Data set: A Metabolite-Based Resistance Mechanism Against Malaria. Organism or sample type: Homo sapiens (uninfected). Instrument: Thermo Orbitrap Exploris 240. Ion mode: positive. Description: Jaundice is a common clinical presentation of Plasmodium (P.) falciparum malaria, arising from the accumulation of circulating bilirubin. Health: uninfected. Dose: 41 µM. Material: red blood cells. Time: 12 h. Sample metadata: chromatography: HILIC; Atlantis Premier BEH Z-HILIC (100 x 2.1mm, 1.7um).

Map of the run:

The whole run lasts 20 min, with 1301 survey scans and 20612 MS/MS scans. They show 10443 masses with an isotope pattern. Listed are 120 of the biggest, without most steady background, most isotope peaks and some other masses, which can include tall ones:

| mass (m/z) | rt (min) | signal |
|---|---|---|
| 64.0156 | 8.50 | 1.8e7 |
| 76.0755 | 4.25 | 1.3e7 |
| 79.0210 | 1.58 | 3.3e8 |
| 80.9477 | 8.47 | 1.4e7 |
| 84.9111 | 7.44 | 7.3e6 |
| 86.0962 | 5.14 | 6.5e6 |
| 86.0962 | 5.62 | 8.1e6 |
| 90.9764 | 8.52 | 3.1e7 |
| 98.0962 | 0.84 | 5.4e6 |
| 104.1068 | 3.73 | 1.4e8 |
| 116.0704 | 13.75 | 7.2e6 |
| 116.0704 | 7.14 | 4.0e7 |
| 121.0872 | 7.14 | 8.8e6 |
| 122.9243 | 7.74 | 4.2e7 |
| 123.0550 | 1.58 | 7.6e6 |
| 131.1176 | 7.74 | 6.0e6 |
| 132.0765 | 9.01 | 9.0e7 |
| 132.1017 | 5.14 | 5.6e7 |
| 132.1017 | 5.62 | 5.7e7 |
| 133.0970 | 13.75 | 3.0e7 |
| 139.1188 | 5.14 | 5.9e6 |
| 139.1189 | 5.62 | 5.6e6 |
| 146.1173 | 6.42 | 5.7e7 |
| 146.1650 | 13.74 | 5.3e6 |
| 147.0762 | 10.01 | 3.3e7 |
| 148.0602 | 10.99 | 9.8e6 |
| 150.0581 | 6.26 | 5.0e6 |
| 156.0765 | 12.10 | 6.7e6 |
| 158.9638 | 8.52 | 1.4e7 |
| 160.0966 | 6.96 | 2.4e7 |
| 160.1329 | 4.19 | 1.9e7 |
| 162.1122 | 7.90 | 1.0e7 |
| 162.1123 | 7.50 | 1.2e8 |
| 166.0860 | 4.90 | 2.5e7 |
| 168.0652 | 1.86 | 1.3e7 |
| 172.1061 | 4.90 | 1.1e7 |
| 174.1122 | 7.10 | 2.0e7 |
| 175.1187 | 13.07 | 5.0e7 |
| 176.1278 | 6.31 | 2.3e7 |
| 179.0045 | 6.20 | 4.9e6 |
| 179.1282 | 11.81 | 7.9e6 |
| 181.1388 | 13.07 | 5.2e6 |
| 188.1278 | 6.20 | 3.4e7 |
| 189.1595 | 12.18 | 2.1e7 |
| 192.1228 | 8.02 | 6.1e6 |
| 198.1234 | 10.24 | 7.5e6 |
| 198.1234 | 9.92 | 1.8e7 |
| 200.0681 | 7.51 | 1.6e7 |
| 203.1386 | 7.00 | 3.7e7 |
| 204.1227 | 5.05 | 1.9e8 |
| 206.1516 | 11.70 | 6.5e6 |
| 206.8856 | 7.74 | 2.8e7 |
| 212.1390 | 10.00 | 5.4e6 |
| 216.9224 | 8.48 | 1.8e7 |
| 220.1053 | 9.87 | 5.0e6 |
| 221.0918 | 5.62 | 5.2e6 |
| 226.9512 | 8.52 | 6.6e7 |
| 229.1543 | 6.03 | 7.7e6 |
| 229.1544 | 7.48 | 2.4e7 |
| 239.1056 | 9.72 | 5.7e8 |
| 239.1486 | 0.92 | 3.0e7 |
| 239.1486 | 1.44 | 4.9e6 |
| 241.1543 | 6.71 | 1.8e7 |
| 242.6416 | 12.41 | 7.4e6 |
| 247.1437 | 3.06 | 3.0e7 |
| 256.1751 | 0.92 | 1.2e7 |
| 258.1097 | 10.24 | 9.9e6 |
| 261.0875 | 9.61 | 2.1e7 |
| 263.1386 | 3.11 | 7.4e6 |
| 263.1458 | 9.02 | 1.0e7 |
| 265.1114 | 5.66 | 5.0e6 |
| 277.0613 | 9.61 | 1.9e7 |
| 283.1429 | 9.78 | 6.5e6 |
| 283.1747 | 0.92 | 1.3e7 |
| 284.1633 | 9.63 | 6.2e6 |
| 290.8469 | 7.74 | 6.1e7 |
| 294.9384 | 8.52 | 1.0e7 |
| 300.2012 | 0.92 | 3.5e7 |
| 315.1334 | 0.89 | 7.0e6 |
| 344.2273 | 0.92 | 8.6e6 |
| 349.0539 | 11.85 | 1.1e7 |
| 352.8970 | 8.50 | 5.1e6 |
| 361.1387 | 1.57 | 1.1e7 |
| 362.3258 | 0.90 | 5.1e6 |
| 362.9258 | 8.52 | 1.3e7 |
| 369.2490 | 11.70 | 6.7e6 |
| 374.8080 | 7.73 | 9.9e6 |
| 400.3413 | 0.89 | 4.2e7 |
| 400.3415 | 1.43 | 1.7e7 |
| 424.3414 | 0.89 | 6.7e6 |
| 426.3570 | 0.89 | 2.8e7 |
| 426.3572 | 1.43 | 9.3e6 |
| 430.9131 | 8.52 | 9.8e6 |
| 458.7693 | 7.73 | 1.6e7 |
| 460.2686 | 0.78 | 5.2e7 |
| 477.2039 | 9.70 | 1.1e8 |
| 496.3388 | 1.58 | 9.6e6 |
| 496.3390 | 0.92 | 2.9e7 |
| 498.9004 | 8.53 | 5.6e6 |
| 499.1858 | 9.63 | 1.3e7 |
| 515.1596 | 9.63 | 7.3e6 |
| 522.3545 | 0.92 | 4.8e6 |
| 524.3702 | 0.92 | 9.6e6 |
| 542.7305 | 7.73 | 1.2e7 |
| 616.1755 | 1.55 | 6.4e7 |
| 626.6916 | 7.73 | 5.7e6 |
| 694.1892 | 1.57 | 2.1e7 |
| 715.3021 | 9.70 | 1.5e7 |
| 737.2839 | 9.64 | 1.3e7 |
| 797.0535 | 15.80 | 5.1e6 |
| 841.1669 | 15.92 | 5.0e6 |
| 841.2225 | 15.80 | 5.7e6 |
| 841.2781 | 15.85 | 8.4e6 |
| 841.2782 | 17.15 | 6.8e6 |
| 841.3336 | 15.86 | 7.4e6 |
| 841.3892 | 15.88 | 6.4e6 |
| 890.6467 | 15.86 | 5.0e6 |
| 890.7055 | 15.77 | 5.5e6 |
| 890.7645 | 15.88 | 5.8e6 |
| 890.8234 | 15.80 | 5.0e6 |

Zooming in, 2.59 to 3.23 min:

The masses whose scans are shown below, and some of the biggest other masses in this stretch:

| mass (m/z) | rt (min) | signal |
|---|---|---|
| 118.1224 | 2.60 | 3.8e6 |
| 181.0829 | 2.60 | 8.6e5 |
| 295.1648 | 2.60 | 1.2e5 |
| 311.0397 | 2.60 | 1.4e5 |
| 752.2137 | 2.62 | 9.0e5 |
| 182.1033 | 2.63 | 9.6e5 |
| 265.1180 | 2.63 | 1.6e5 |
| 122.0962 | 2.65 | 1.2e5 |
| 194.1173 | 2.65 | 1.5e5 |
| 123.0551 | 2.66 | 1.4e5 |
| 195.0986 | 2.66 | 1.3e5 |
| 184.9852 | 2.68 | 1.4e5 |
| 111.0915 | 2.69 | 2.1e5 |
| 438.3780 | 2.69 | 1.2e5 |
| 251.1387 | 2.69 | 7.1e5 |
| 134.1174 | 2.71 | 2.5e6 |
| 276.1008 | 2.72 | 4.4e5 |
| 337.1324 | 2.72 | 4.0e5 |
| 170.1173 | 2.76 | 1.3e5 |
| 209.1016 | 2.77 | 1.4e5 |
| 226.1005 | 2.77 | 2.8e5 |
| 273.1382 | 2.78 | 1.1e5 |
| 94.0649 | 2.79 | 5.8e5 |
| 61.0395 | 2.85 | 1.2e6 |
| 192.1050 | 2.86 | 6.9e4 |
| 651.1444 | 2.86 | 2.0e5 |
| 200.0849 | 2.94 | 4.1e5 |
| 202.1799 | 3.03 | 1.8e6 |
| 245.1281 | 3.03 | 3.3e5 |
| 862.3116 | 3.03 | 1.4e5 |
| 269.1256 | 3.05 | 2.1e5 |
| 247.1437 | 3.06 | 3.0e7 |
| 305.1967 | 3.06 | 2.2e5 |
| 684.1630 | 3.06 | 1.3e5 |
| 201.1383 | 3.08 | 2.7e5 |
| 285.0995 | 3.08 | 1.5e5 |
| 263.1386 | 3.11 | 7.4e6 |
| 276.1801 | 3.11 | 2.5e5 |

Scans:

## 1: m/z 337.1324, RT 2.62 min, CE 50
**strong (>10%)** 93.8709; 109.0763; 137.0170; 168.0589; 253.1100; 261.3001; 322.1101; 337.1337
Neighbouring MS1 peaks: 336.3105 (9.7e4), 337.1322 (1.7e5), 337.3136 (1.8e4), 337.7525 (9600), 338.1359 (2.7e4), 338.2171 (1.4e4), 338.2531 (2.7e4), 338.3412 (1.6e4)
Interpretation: Best ion formula, uncertain: C15H21N4O3S+. Estimated probability 0.69.
Peak formulas, by exact mass: 109.0763 C6H9N2+; 137.0170 C6H5N2S+; 168.0589 C7H10N3S+; 337.1337 C15H21N4O3S+ precursor

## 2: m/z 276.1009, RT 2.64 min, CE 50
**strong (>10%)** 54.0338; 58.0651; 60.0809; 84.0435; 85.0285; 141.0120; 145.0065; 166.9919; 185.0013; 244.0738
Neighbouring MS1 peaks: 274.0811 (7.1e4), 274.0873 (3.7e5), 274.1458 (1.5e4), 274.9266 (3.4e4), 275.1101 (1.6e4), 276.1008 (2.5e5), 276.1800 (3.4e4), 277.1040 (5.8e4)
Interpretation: Best ion formula, uncertain: C10H18N3O4S+. This scan alone may not settle the call. Estimated probability 0.72.
Peak formulas, by exact mass: 54.0338 C3H4N+; 58.0651 C3H8N+; 60.0809 C3H10N+; 84.0435 C4H6NO+; 85.0285 C4H5O2+; 141.0120 C5H5N2OS+; 145.0065 C4H5N2O2S+

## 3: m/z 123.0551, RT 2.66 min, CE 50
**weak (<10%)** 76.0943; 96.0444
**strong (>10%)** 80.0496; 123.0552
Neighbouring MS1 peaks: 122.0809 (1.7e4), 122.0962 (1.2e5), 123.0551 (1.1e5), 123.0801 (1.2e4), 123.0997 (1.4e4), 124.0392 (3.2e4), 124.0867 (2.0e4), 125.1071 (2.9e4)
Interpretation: Tentatively Nicotinamide, NC(=O)c1cccnc1 (C6H6N2O, [M+H]+). Estimated probability 0.51.
Ranked candidates for C6H6N2O [M+H]+: Nicotinamide, NC(=O)c1cccnc1 (51%); Isonicotinamide, NC(=O)c1ccncc1 (16%); something else (33%)
Peak formulas, by exact mass: 80.0496 C5H6N+; 96.0444 C5H6NO+; 123.0552 C6H7N2O+ precursor

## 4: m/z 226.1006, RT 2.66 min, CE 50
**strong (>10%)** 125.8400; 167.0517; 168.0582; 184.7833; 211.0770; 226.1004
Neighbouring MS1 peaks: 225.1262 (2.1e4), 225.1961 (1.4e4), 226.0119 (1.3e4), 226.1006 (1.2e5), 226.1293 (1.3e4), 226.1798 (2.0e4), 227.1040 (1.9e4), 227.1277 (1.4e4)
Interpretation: C10H16N3OS+; most likely C10H15N3OS as [M+H]+. No structure assigned. This scan alone may not settle the call. Estimated probability 0.91.
Peak formulas, by exact mass: 167.0517 C9H11OS+; 168.0582 C7H10N3S+; 211.0770 C9H13N3OS+•; 226.1004 C10H16N3OS+ precursor

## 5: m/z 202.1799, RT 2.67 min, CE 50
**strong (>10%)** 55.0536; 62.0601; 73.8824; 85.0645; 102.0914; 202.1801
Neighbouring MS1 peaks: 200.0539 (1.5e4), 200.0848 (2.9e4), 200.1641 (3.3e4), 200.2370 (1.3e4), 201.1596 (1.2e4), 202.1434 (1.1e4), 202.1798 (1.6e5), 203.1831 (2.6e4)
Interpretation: Tentatively 4-Hydroxy-1-(2-hydroxyethyl)-2,2,6,6-tetramethylpiperidine, CC1(C)CC(O)CC(C)(C)N1CCO (C11H23NO2, [M+H]+). Estimated probability 0.66.
Ranked candidates for C11H23NO2 [M+H]+: 4-Hydroxy-1-(2-hydroxyethyl)-2,2,6,6-tetramethylpiperidine, CC1(C)CC(O)CC(C)(C)N1CCO (66%); something else (34%)
Peak formulas, by exact mass: 55.0536 C4H7+; 62.0601 C2H8NO+; 85.0645 C5H9O+; 102.0914 C5H12NO+; 202.1801 C11H24NO2+ precursor

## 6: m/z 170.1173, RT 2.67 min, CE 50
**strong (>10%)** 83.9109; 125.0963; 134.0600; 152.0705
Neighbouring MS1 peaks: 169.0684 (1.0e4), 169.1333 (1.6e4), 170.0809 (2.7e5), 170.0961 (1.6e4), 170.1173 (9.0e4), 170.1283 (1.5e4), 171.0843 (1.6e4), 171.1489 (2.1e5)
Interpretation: Best ion formula, uncertain: C9H16NO2+. Much of the strong signal is not assigned to this ion. The spectrum may be mixed.

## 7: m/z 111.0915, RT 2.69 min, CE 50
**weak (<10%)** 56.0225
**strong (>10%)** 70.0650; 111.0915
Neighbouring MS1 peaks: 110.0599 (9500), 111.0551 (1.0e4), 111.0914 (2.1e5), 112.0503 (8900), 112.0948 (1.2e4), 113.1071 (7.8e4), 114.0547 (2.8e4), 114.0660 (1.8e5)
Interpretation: The ion is C6H11N2+. This scan alone may not settle the call. Estimated probability 0.97.
Peak formulas, by exact mass: 70.0650 C4H8N+; 111.0915 C6H11N2+ precursor

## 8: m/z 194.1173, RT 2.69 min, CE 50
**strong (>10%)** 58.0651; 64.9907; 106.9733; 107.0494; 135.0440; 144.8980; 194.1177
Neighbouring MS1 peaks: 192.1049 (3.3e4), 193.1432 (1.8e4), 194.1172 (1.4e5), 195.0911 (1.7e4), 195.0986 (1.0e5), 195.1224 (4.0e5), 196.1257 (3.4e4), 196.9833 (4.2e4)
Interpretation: Precursor loses C3H9N to 135.0440. By mass alone: 107.0494 C7H7O+, 58.0651 C3H8N+.

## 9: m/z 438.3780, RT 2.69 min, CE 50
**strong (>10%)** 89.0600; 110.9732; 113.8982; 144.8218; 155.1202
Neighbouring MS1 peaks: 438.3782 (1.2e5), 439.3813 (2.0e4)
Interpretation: Best ion formula, uncertain: C23H52NO6+. This scan alone may not settle the call. Much of the strong signal is not assigned to this ion.

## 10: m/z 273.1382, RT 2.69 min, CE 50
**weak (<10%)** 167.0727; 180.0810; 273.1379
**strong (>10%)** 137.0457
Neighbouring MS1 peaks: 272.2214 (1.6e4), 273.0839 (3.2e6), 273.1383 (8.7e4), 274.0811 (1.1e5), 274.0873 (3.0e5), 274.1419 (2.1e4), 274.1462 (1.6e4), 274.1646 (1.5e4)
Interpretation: Best ion formula, uncertain: C19H17N2+. This scan alone may not settle the call. Much of the strong signal is not assigned to this ion. The spectrum may be mixed.

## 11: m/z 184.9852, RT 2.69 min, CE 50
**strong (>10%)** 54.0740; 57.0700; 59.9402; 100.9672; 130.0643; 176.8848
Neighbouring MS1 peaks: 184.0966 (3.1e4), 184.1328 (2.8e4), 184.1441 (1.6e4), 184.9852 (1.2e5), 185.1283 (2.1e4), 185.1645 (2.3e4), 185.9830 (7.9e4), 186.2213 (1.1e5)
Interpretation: Reads as inorganic or metal-containing ion. This scan alone may not settle the call. Estimated probability 0.78.

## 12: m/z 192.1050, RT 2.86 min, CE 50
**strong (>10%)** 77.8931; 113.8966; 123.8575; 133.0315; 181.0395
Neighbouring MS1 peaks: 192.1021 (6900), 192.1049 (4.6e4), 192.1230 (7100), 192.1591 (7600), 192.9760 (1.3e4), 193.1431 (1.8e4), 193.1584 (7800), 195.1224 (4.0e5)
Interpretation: Best ion formula, uncertain: C8H18NO2S+. Much of the strong signal is not assigned to this ion.

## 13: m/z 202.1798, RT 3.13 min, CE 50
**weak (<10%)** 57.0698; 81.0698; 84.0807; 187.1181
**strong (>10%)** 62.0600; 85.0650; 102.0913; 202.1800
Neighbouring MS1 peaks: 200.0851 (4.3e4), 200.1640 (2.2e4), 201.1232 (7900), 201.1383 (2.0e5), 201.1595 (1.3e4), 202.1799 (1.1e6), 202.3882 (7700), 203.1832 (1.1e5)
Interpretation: Level 2: 4-Hydroxy-1-(2-hydroxyethyl)-2,2,6,6-tetramethylpiperidine | C11H23NO2 | [M+H]+ | CC1(C)CC(O)CC(C)(C)N1CCO.
Peak formulas, by exact mass: 57.0698 C4H9+; 62.0600 C2H8NO+; 81.0698 C6H9+; 84.0807 C5H10N+ tetrahydropyridinium (piperidine type); 85.0650 C5H9O+; 102.0913 C5H12NO+; 202.1800 C11H24NO2+ precursor

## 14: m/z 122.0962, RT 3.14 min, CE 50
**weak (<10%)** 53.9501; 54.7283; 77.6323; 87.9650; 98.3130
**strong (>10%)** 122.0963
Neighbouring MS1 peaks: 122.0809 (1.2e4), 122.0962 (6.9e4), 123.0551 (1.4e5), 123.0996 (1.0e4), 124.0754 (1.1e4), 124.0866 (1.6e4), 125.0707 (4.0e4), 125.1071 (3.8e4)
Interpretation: The ion is C8H12N+. This scan alone may not settle the call.

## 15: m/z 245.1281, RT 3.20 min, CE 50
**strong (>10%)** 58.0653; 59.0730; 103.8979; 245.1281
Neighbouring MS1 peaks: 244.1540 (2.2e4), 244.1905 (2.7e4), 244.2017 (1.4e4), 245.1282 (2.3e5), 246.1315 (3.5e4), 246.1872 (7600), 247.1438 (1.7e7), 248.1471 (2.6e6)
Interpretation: The ion is C14H17N2O2+. Estimated probability 0.99.
Peak formulas, by exact mass: 58.0653 C3H8N+; 245.1281 C14H17N2O2+ precursor

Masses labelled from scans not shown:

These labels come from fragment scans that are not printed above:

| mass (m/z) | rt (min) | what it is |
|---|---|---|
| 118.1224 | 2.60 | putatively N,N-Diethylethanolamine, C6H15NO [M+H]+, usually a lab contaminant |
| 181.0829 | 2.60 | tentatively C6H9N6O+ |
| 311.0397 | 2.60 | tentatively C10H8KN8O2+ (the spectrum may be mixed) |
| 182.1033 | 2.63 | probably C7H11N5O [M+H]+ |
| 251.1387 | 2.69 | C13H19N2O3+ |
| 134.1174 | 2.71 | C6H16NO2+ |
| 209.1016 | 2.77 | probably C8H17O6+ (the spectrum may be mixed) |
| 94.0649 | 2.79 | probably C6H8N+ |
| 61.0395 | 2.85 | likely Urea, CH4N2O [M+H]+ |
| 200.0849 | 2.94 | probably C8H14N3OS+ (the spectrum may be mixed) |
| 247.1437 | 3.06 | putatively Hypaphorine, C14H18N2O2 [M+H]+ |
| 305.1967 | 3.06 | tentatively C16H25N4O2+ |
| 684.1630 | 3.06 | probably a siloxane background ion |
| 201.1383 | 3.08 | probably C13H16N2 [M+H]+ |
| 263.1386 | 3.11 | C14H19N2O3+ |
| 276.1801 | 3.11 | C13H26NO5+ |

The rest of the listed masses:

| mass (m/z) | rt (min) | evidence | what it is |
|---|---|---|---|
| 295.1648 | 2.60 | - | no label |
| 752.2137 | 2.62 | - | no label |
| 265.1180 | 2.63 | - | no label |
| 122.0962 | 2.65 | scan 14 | probably C8H12N+ |
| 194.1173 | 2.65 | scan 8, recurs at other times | no label (perhaps background, or a peak's tail) |
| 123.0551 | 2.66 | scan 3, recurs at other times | tentatively Nicotinamide, C6H6N2O [M+H]+ (perhaps background, or a peak's tail) |
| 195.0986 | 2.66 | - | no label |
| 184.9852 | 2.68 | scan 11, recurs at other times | probably an inorganic or metal-containing ion (perhaps background, or a peak's tail) |
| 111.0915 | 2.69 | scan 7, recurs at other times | probably C6H11N2+ (perhaps background, or a peak's tail) |
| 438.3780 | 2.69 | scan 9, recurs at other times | tentatively C23H52NO6+ (the spectrum may be mixed) (perhaps background, or a peak's tail) |
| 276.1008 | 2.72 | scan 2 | tentatively C10H18N3O4S+ |
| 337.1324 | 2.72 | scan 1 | tentatively C15H21N4O3S+ |
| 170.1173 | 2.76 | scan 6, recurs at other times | tentatively C9H16NO2+ (the spectrum may be mixed) (perhaps background, or a peak's tail) |
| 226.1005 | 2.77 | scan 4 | probably C10H15N3OS [M+H]+ |
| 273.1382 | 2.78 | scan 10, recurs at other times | tentatively C19H17N2+ (the spectrum may be mixed) (perhaps background, or a peak's tail) |
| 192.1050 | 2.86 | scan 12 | tentatively C8H18NO2S+ (the spectrum may be mixed) |
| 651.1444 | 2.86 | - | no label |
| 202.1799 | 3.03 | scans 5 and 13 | putatively 4-Hydroxy-1-(2-hydroxyethyl)-2,2,6,6-tetramethylpiperidine, C11H23NO2 [M+H]+, usually a lab contaminant |
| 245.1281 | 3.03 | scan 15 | C14H17N2O2+ |
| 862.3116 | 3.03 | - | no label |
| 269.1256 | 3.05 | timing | probably [M+Na]+ of the molecule that gives 247.1437 (putatively Hypaphorine) |
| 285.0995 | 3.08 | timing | probably [M+K]+ of the molecule that gives 247.1437 (putatively Hypaphorine) |

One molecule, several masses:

- At 3.06 min, 3 masses probably come from one molecule, putatively Hypaphorine (C14H18N2O2): 247.1437 [M+H]+, 269.1256 [M+Na]+ and 285.0995 [M+K]+.